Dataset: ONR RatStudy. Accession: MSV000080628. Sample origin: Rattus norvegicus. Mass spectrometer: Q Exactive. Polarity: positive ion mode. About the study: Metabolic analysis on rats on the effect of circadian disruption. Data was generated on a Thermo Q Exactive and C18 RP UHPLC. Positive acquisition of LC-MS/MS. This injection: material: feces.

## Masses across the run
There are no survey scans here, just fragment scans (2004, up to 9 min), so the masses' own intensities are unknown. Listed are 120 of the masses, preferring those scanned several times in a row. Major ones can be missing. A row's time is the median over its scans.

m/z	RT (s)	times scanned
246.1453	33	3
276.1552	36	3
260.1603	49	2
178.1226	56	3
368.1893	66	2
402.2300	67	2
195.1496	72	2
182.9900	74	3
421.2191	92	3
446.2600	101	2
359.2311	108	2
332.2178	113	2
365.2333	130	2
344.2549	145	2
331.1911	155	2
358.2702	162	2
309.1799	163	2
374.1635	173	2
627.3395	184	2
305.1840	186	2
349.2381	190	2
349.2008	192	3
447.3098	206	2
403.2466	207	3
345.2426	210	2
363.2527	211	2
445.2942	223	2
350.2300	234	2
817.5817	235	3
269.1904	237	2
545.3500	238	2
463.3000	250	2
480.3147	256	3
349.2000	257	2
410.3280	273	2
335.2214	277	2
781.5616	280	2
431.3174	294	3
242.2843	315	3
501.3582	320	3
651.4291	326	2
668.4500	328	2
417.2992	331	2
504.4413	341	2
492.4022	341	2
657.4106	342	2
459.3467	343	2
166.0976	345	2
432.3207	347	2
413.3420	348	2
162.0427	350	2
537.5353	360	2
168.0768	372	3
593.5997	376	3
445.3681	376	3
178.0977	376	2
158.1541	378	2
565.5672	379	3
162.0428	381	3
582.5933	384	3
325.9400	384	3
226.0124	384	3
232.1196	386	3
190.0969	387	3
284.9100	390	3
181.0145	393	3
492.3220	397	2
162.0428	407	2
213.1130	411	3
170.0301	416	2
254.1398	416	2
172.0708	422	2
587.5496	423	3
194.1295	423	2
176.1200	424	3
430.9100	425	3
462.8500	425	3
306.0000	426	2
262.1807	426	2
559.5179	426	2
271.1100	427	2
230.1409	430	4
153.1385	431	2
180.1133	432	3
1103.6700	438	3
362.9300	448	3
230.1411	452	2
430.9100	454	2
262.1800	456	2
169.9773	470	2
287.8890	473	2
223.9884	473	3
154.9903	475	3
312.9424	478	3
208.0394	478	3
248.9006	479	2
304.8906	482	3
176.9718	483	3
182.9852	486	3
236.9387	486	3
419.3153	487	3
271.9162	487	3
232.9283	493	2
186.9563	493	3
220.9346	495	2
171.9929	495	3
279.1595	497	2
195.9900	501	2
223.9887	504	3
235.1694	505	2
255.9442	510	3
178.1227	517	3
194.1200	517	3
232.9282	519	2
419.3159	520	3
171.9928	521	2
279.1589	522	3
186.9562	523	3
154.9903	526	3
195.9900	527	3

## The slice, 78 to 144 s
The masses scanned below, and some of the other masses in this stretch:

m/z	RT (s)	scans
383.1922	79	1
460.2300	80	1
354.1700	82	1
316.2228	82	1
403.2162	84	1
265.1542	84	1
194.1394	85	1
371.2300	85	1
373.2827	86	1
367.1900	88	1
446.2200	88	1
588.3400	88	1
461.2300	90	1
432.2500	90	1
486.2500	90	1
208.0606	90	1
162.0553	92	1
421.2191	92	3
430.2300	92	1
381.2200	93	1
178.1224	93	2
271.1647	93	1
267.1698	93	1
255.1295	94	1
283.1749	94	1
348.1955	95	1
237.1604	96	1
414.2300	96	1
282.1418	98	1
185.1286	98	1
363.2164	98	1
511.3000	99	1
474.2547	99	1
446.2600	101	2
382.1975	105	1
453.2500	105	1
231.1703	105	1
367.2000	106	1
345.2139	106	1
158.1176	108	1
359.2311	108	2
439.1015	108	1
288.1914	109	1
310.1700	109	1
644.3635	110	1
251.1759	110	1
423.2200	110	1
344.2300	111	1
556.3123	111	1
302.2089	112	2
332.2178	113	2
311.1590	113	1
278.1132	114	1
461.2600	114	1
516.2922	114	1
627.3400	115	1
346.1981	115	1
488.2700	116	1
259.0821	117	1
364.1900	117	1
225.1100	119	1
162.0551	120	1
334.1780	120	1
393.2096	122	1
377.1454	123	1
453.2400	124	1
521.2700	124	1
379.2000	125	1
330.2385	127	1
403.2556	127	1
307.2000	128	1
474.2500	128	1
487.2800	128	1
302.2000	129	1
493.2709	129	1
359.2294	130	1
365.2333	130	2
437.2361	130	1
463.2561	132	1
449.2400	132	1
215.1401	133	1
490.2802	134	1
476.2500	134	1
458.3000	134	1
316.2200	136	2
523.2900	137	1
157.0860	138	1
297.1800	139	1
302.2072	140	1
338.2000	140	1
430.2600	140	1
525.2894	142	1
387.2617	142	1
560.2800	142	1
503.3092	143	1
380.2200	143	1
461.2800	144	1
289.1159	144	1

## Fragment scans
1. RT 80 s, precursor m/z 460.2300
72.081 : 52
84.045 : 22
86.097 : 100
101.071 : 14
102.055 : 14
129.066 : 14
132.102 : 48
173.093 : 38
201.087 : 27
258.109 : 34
Small ions: 102.055 C4H8NO2+, 101.071 C4H9N2O+, 86.097 C5H12N+, 84.045 C4H6NO+, 72.081 C4H10N+. Often a marker: 86.097 (leucine or isoleucine immonium), 84.045 (glutamate or glutamine fragment); isomers are possible.

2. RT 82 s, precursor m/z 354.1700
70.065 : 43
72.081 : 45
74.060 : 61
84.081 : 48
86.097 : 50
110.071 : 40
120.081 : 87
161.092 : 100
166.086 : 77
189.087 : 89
Small ions: 161.092 C6H13N2O3+, 120.081 C8H10N+, 86.097 C5H12N+, 84.081 C5H10N+, 74.060 C3H8NO+. Often a marker: 120.081 (phenylalanine immonium), 86.097 (leucine or isoleucine immonium), 84.081 (lysine or pipecolate immonium); isomers are possible.

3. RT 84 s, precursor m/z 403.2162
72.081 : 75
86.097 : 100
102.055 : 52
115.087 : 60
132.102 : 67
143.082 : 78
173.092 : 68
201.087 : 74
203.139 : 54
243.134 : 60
C17H31N4O7+; most likely C17H30N4O7 as [M+H]+. No structure assigned. This scan alone may not settle the call.

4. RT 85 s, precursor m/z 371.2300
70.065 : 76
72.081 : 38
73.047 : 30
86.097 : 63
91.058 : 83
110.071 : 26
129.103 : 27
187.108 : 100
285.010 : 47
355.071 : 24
Small ions: 86.097 C5H12N+, 72.081 C4H10N+, 70.065 C4H8N+. Often a marker: 86.097 (leucine or isoleucine immonium), 70.065 (proline immonium); isomers are possible.

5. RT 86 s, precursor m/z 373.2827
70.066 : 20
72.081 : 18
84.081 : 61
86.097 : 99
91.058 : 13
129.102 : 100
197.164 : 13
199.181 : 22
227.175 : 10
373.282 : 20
Fragments: 199.181 C11H23N2O+, 129.102 C6H13N2O+, 86.097 C5H12N+, 84.081 C5H10N+, 72.081 C4H10N+, 70.066 C4H8N+. Tentatively Lys-Ile-Leu, CCC(C)C(NC(=O)C(N)CCCCN)C(=O)NC(CC(C)C)C(=O)O or a related isomer (C18H36N4O4, [M+H]+). Likely class: Polypeptides.

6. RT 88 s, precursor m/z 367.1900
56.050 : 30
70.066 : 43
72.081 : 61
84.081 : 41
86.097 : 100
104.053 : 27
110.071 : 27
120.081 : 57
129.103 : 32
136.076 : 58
Small ions: 120.081 C8H10N+, 86.097 C5H12N+, 84.081 C5H10N+, 72.081 C4H10N+, 70.066 C4H8N+. Often a marker: 120.081 (phenylalanine immonium), 86.097 (leucine or isoleucine immonium), 84.081 (lysine or pipecolate immonium); isomers are possible. Formula candidates: C15H31N2O6S+, score 0.24.

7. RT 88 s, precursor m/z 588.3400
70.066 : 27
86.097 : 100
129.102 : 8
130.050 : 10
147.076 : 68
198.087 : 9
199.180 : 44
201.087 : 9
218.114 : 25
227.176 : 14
Small ions: 147.076 C5H11N2O3+, 130.050 C5H8NO3+, 86.097 C5H12N+, 70.066 C4H8N+. Often a marker: 86.097 (leucine or isoleucine immonium), 70.066 (proline immonium); isomers are possible.

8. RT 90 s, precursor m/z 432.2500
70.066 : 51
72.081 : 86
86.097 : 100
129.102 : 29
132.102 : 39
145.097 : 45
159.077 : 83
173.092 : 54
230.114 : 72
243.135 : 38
Small ions: 145.097 C6H13N2O2+, 86.097 C5H12N+, 72.081 C4H10N+, 70.066 C4H8N+. Often a marker: 86.097 (leucine or isoleucine immonium), 70.066 (proline immonium); isomers are possible. Formula candidates: C23H34N3O5+, score 0.14.

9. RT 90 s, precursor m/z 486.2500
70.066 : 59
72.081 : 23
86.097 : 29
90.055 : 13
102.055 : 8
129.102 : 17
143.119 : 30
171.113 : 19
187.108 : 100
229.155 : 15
Small ions: 143.119 C7H15N2O+, 90.055 C3H8NO2+, 86.097 C5H12N+, 72.081 C4H10N+, 70.066 C4H8N+. Often a marker: 86.097 (leucine or isoleucine immonium), 70.066 (proline immonium); isomers are possible.

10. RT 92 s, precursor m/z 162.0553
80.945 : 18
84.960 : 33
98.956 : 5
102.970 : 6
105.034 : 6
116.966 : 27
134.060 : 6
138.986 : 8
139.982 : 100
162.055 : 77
The ion is C9H8NO2+. May be an in-source fragment. Some main peaks are unassigned, so the spectrum may be mixed.

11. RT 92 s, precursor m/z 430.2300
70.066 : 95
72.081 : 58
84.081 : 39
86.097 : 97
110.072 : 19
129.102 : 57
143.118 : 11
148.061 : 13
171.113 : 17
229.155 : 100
Small ions: 86.097 C5H12N+, 84.081 C5H10N+, 72.081 C4H10N+, 70.066 C4H8N+. Often a marker: 86.097 (leucine or isoleucine immonium), 84.081 (lysine or pipecolate immonium), 70.066 (proline immonium); isomers are possible.

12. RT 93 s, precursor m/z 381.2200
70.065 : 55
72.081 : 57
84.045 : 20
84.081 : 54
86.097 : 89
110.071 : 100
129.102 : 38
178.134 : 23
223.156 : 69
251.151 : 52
Small ions: 86.097 C5H12N+, 84.081 C5H10N+, 84.045 C4H6NO+, 72.081 C4H10N+, 70.065 C4H8N+. Often a marker: 86.097 (leucine or isoleucine immonium), 84.081 (lysine or pipecolate immonium), 84.045 (glutamate or glutamine fragment); isomers are possible.

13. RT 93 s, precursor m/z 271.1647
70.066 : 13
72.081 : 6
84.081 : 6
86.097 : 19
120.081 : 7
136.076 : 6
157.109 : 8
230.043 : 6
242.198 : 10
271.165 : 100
Small ions: 120.081 C8H10N+, 86.097 C5H12N+, 84.081 C5H10N+, 72.081 C4H10N+, 70.066 C4H8N+. Often a marker: 120.081 (phenylalanine immonium), 86.097 (leucine or isoleucine immonium), 84.081 (lysine or pipecolate immonium); isomers are possible.

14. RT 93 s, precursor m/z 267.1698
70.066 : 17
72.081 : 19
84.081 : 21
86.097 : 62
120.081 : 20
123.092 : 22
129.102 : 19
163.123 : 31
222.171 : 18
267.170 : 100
Fragment formulas: 163.123 C10H15N2+, 86.097 C5H12N+. Ion formula probably C14H23N2O3+.

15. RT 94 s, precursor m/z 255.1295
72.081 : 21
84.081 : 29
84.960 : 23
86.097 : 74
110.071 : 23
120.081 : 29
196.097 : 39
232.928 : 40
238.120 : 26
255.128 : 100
Small ions: 120.081 C8H10N+, 86.097 C5H12N+, 84.081 C5H10N+, 72.081 C4H10N+. Often a marker: 120.081 (phenylalanine immonium), 86.097 (leucine or isoleucine immonium), 84.081 (lysine or pipecolate immonium); isomers are possible.

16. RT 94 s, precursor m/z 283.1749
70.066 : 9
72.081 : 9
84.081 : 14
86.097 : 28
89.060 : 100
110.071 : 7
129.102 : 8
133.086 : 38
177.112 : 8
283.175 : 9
Small ions: 89.060 C4H9O2+, 86.097 C5H12N+, 84.081 C5H10N+, 72.081 C4H10N+, 70.066 C4H8N+. Often a marker: 89.060 (polyethylene glycol unit), 86.097 (leucine or isoleucine immonium); isomers are possible.

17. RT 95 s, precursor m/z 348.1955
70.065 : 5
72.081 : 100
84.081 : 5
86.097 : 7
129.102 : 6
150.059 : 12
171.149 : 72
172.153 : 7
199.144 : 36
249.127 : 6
Tentatively Val-Val-Met, CSCCC(NC(=O)C(NC(=O)C(N)C(C)C)C(C)C)C(=O)O or a related isomer (C15H29N3O4S, [M+H]+).

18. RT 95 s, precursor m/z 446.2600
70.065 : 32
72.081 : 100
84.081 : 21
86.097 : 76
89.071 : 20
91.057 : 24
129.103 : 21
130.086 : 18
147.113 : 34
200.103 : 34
C19H36N5O7+; most likely C19H35N5O7 as [M+H]+. No structure assigned. This scan alone may not settle the call.

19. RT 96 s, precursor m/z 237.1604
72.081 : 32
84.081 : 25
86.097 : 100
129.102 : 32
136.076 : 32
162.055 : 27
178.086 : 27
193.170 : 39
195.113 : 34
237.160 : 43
Precursor loses C3H6 to 195.113, CO2 to 193.170, C3H9N to 178.086. Ion formula probably C13H21N2O2+. This scan alone may not settle the call.

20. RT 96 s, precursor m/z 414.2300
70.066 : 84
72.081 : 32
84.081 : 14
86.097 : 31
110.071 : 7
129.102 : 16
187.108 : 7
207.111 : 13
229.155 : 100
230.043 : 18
Small ions: 86.097 C5H12N+, 84.081 C5H10N+, 72.081 C4H10N+, 70.066 C4H8N+. Often a marker: 86.097 (leucine or isoleucine immonium), 70.066 (proline immonium); isomers are possible.

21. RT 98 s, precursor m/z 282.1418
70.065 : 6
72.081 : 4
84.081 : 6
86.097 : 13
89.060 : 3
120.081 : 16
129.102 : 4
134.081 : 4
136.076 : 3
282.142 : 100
C11H21N3NaO4+; most likely C11H21N3O4 as [M+Na]+. No structure assigned. Likely class: Carboxylic acids and derivatives. Another ion of the same compound would help confirm this.

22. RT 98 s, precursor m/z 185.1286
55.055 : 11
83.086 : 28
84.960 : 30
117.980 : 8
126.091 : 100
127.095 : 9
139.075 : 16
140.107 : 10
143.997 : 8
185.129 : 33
Precursor loses CH3NO to 140.107. C9H17N2O2+; most likely C9H16N2O2 as [M+H]+. No structure assigned. This scan alone may not settle the call.

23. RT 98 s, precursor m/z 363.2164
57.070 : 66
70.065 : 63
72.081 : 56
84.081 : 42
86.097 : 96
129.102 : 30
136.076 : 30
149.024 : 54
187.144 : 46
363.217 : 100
Small ions: 86.097 C5H12N+, 84.081 C5H10N+, 72.081 C4H10N+, 70.065 C4H8N+, 57.070 C4H9+. Often a marker: 86.097 (leucine or isoleucine immonium), 84.081 (lysine or pipecolate immonium), 70.065 (proline immonium); isomers are possible.

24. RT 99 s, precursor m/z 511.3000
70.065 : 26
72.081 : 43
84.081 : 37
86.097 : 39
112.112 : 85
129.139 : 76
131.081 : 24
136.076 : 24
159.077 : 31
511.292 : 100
Small ions: 129.139 C7H17N2+, 112.112 C7H14N+, 86.097 C5H12N+, 84.081 C5H10N+, 72.081 C4H10N+. Often a marker: 86.097 (leucine or isoleucine immonium), 84.081 (lysine or pipecolate immonium); isomers are possible. Formula candidates: C26H43N2O8+, score 0.10.

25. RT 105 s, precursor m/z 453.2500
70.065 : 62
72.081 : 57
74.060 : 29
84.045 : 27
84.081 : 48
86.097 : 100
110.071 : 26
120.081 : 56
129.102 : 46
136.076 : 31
Small ions: 120.081 C8H10N+, 86.097 C5H12N+, 84.081 C5H10N+, 72.081 C4H10N+, 70.065 C4H8N+. Often a marker: 120.081 (phenylalanine immonium), 86.097 (leucine or isoleucine immonium), 84.081 (lysine or pipecolate immonium); isomers are possible. Formula candidates: C25H33N4O4+, score 0.22.

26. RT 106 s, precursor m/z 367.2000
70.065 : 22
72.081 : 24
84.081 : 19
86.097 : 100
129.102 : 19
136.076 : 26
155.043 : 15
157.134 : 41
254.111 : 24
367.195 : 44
Small ions: 86.097 C5H12N+, 84.081 C5H10N+, 72.081 C4H10N+, 70.065 C4H8N+. Often a marker: 86.097 (leucine or isoleucine immonium), 84.081 (lysine or pipecolate immonium), 70.065 (proline immonium); isomers are possible. Formula candidates: C22H27N2O3+, score 0.11. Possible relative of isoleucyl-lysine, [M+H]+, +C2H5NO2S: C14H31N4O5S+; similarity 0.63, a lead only.

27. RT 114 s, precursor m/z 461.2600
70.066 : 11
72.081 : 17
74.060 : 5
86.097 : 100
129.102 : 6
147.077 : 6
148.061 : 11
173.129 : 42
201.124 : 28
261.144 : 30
Assigned product ions: 261.144 C11H21N2O5+, 201.124 C9H17N2O3+, 173.129 C8H17N2O2+, 86.097 C5H12N+. C20H37N4O8+; most likely C20H36N4O8 as [M+H]+. No structure assigned.

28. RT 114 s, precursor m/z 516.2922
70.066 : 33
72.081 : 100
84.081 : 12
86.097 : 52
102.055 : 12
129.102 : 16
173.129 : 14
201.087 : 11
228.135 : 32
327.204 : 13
Small ions: 102.055 C4H8NO2+, 86.097 C5H12N+, 84.081 C5H10N+, 72.081 C4H10N+, 70.066 C4H8N+. Often a marker: 86.097 (leucine or isoleucine immonium), 70.066 (proline immonium); isomers are possible. Formula candidates: C24H42N3O9+, score 0.08.

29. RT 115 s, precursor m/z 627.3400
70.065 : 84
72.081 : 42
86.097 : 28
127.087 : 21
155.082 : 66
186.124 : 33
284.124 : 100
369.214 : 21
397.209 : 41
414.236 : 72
Small ions: 86.097 C5H12N+, 72.081 C4H10N+, 70.065 C4H8N+. Often a marker: 86.097 (leucine or isoleucine immonium), 70.065 (proline immonium); isomers are possible.

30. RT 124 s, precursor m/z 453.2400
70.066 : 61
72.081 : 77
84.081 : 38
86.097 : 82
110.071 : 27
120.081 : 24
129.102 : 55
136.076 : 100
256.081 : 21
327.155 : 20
Small ions: 120.081 C8H10N+, 86.097 C5H12N+, 84.081 C5H10N+, 72.081 C4H10N+, 70.066 C4H8N+. Often a marker: 120.081 (phenylalanine immonium), 86.097 (leucine or isoleucine immonium), 84.081 (lysine or pipecolate immonium); isomers are possible.

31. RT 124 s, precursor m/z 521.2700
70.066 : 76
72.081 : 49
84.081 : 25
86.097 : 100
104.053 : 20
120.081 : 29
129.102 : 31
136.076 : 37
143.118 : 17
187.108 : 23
Small ions: 120.081 C8H10N+, 86.097 C5H12N+, 84.081 C5H10N+, 72.081 C4H10N+, 70.066 C4H8N+. Often a marker: 120.081 (phenylalanine immonium), 86.097 (leucine or isoleucine immonium), 84.081 (lysine or pipecolate immonium); isomers are possible.

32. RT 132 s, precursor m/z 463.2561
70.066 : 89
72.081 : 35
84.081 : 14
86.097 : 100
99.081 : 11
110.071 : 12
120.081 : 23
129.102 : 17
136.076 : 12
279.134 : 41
Ion formula probably C21H36N4NaO6+. Another ion of the same compound would help confirm this.

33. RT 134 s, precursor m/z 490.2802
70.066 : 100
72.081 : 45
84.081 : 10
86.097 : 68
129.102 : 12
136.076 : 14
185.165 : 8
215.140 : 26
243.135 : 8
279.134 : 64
Small ions: 86.097 C5H12N+, 84.081 C5H10N+, 72.081 C4H10N+, 70.066 C4H8N+. Often a marker: 86.097 (leucine or isoleucine immonium), 70.066 (proline immonium); isomers are possible.

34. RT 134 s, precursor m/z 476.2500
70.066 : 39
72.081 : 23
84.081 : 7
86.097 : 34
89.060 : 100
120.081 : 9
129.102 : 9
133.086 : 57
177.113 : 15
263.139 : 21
Small ions: 120.081 C8H10N+, 89.060 C4H9O2+, 86.097 C5H12N+, 72.081 C4H10N+, 70.066 C4H8N+. Often a marker: 89.060 (polyethylene glycol unit), 86.097 (leucine or isoleucine immonium), 70.066 (proline immonium); isomers are possible.

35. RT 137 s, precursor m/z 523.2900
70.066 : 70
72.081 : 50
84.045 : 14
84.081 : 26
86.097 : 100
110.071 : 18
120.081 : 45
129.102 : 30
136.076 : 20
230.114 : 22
Small ions: 120.081 C8H10N+, 86.097 C5H12N+, 84.081 C5H10N+, 72.081 C4H10N+, 70.066 C4H8N+. Often a marker: 120.081 (phenylalanine immonium), 86.097 (leucine or isoleucine immonium), 84.081 (lysine or pipecolate immonium); isomers are possible.

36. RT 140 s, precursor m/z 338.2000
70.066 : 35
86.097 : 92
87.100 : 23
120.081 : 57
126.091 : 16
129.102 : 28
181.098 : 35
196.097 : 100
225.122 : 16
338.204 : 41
Likely metal adduct ion.

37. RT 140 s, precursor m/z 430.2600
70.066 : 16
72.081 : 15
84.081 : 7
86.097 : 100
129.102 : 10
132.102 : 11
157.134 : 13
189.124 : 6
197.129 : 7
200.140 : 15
Small ions: 86.097 C5H12N+, 84.081 C5H10N+, 72.081 C4H10N+, 70.066 C4H8N+. Often a marker: 86.097 (leucine or isoleucine immonium), 70.066 (proline immonium); isomers are possible.

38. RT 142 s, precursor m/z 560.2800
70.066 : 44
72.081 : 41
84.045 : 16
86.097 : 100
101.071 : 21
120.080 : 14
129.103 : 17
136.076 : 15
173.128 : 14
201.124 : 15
C26H38N7O7+; most likely C26H37N7O7 as [M+H]+. No structure assigned. Likely class: Polypeptides. This scan alone may not settle the call.
Chance of each structure for C26H37N7O7 [M+H]+: CC(C)C(NC(=O)C(CCC(N)=O)NC(=O)C(Cc1c[nH]c2ccccc12)NC(=O)C(N)CCC(N)=O)C(=O)O (in silico) 15%; other 85%

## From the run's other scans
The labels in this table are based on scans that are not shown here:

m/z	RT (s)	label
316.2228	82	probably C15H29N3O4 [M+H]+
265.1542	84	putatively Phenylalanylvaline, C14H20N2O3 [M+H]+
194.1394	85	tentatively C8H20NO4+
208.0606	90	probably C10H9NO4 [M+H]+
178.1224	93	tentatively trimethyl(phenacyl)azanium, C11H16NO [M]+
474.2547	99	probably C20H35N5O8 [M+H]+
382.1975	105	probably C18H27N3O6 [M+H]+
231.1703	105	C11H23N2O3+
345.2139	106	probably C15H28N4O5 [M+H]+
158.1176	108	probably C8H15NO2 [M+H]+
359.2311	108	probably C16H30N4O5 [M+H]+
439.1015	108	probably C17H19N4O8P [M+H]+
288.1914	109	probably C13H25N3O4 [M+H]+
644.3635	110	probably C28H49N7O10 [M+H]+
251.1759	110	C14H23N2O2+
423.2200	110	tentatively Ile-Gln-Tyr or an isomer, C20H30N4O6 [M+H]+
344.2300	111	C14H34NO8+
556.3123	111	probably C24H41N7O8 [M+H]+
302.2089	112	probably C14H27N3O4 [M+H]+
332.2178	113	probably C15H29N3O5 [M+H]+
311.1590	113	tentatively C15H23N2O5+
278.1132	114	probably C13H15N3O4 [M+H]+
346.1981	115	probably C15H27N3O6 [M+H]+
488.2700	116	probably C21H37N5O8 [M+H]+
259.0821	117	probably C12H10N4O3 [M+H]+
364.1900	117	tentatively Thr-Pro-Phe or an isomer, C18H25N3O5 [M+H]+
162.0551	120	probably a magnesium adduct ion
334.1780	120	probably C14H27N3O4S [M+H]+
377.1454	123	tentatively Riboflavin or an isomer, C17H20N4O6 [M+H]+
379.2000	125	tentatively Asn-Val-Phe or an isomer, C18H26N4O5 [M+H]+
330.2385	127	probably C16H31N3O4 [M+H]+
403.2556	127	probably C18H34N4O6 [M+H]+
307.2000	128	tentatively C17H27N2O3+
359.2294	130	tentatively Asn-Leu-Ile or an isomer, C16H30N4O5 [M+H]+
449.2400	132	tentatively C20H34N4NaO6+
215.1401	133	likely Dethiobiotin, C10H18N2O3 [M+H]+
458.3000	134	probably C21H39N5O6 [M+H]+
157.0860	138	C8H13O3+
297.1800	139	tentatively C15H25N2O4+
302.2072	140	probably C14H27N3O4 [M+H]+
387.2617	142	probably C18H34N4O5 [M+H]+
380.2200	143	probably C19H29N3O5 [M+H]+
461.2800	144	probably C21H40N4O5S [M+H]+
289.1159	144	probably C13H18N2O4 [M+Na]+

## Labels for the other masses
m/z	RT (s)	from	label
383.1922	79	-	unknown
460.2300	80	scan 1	unknown
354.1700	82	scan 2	unknown
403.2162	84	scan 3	probably C17H30N4O7 [M+H]+
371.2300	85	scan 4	unknown
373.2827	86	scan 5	tentatively Lys-Ile-Leu or an isomer, C18H36N4O4 [M+H]+
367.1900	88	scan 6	unknown
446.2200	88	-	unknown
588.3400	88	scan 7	unknown
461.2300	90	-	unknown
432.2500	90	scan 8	unknown
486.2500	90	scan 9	unknown
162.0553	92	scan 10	probably C9H8NO2+ (the spectrum may be mixed)
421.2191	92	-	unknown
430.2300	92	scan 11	unknown
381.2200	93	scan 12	unknown
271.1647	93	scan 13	unknown
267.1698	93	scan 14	tentatively C14H23N2O3+
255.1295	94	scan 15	unknown
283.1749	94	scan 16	unknown
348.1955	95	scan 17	tentatively Val-Val-Met or an isomer, C15H29N3O4S [M+H]+
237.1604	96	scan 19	tentatively C13H21N2O2+
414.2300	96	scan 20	unknown
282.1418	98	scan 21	probably C11H21N3O4 [M+Na]+
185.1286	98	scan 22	probably C9H16N2O2 [M+H]+
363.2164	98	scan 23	unknown
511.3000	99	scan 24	unknown
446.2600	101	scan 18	probably C19H35N5O7 [M+H]+
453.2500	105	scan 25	unknown
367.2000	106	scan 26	unknown
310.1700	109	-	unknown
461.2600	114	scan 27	probably C20H36N4O8 [M+H]+
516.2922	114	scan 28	unknown
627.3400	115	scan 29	unknown
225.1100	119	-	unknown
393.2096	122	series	probably an ethoxylated polymer, one of a series with steps of C2H4O
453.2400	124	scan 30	unknown
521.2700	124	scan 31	unknown
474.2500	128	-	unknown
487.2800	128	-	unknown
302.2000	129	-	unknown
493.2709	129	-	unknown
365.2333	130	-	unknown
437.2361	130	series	probably an ethoxylated polymer, one of a series with steps of C2H4O
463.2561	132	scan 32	tentatively C21H36N4NaO6+
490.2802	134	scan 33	unknown
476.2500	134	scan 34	unknown
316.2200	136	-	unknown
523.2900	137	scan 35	unknown
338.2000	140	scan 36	probably a metal adduct ion
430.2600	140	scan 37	unknown
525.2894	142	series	probably an ethoxylated polymer, one of a series with steps of C2H4O
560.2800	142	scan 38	probably C26H37N7O7 [M+H]+
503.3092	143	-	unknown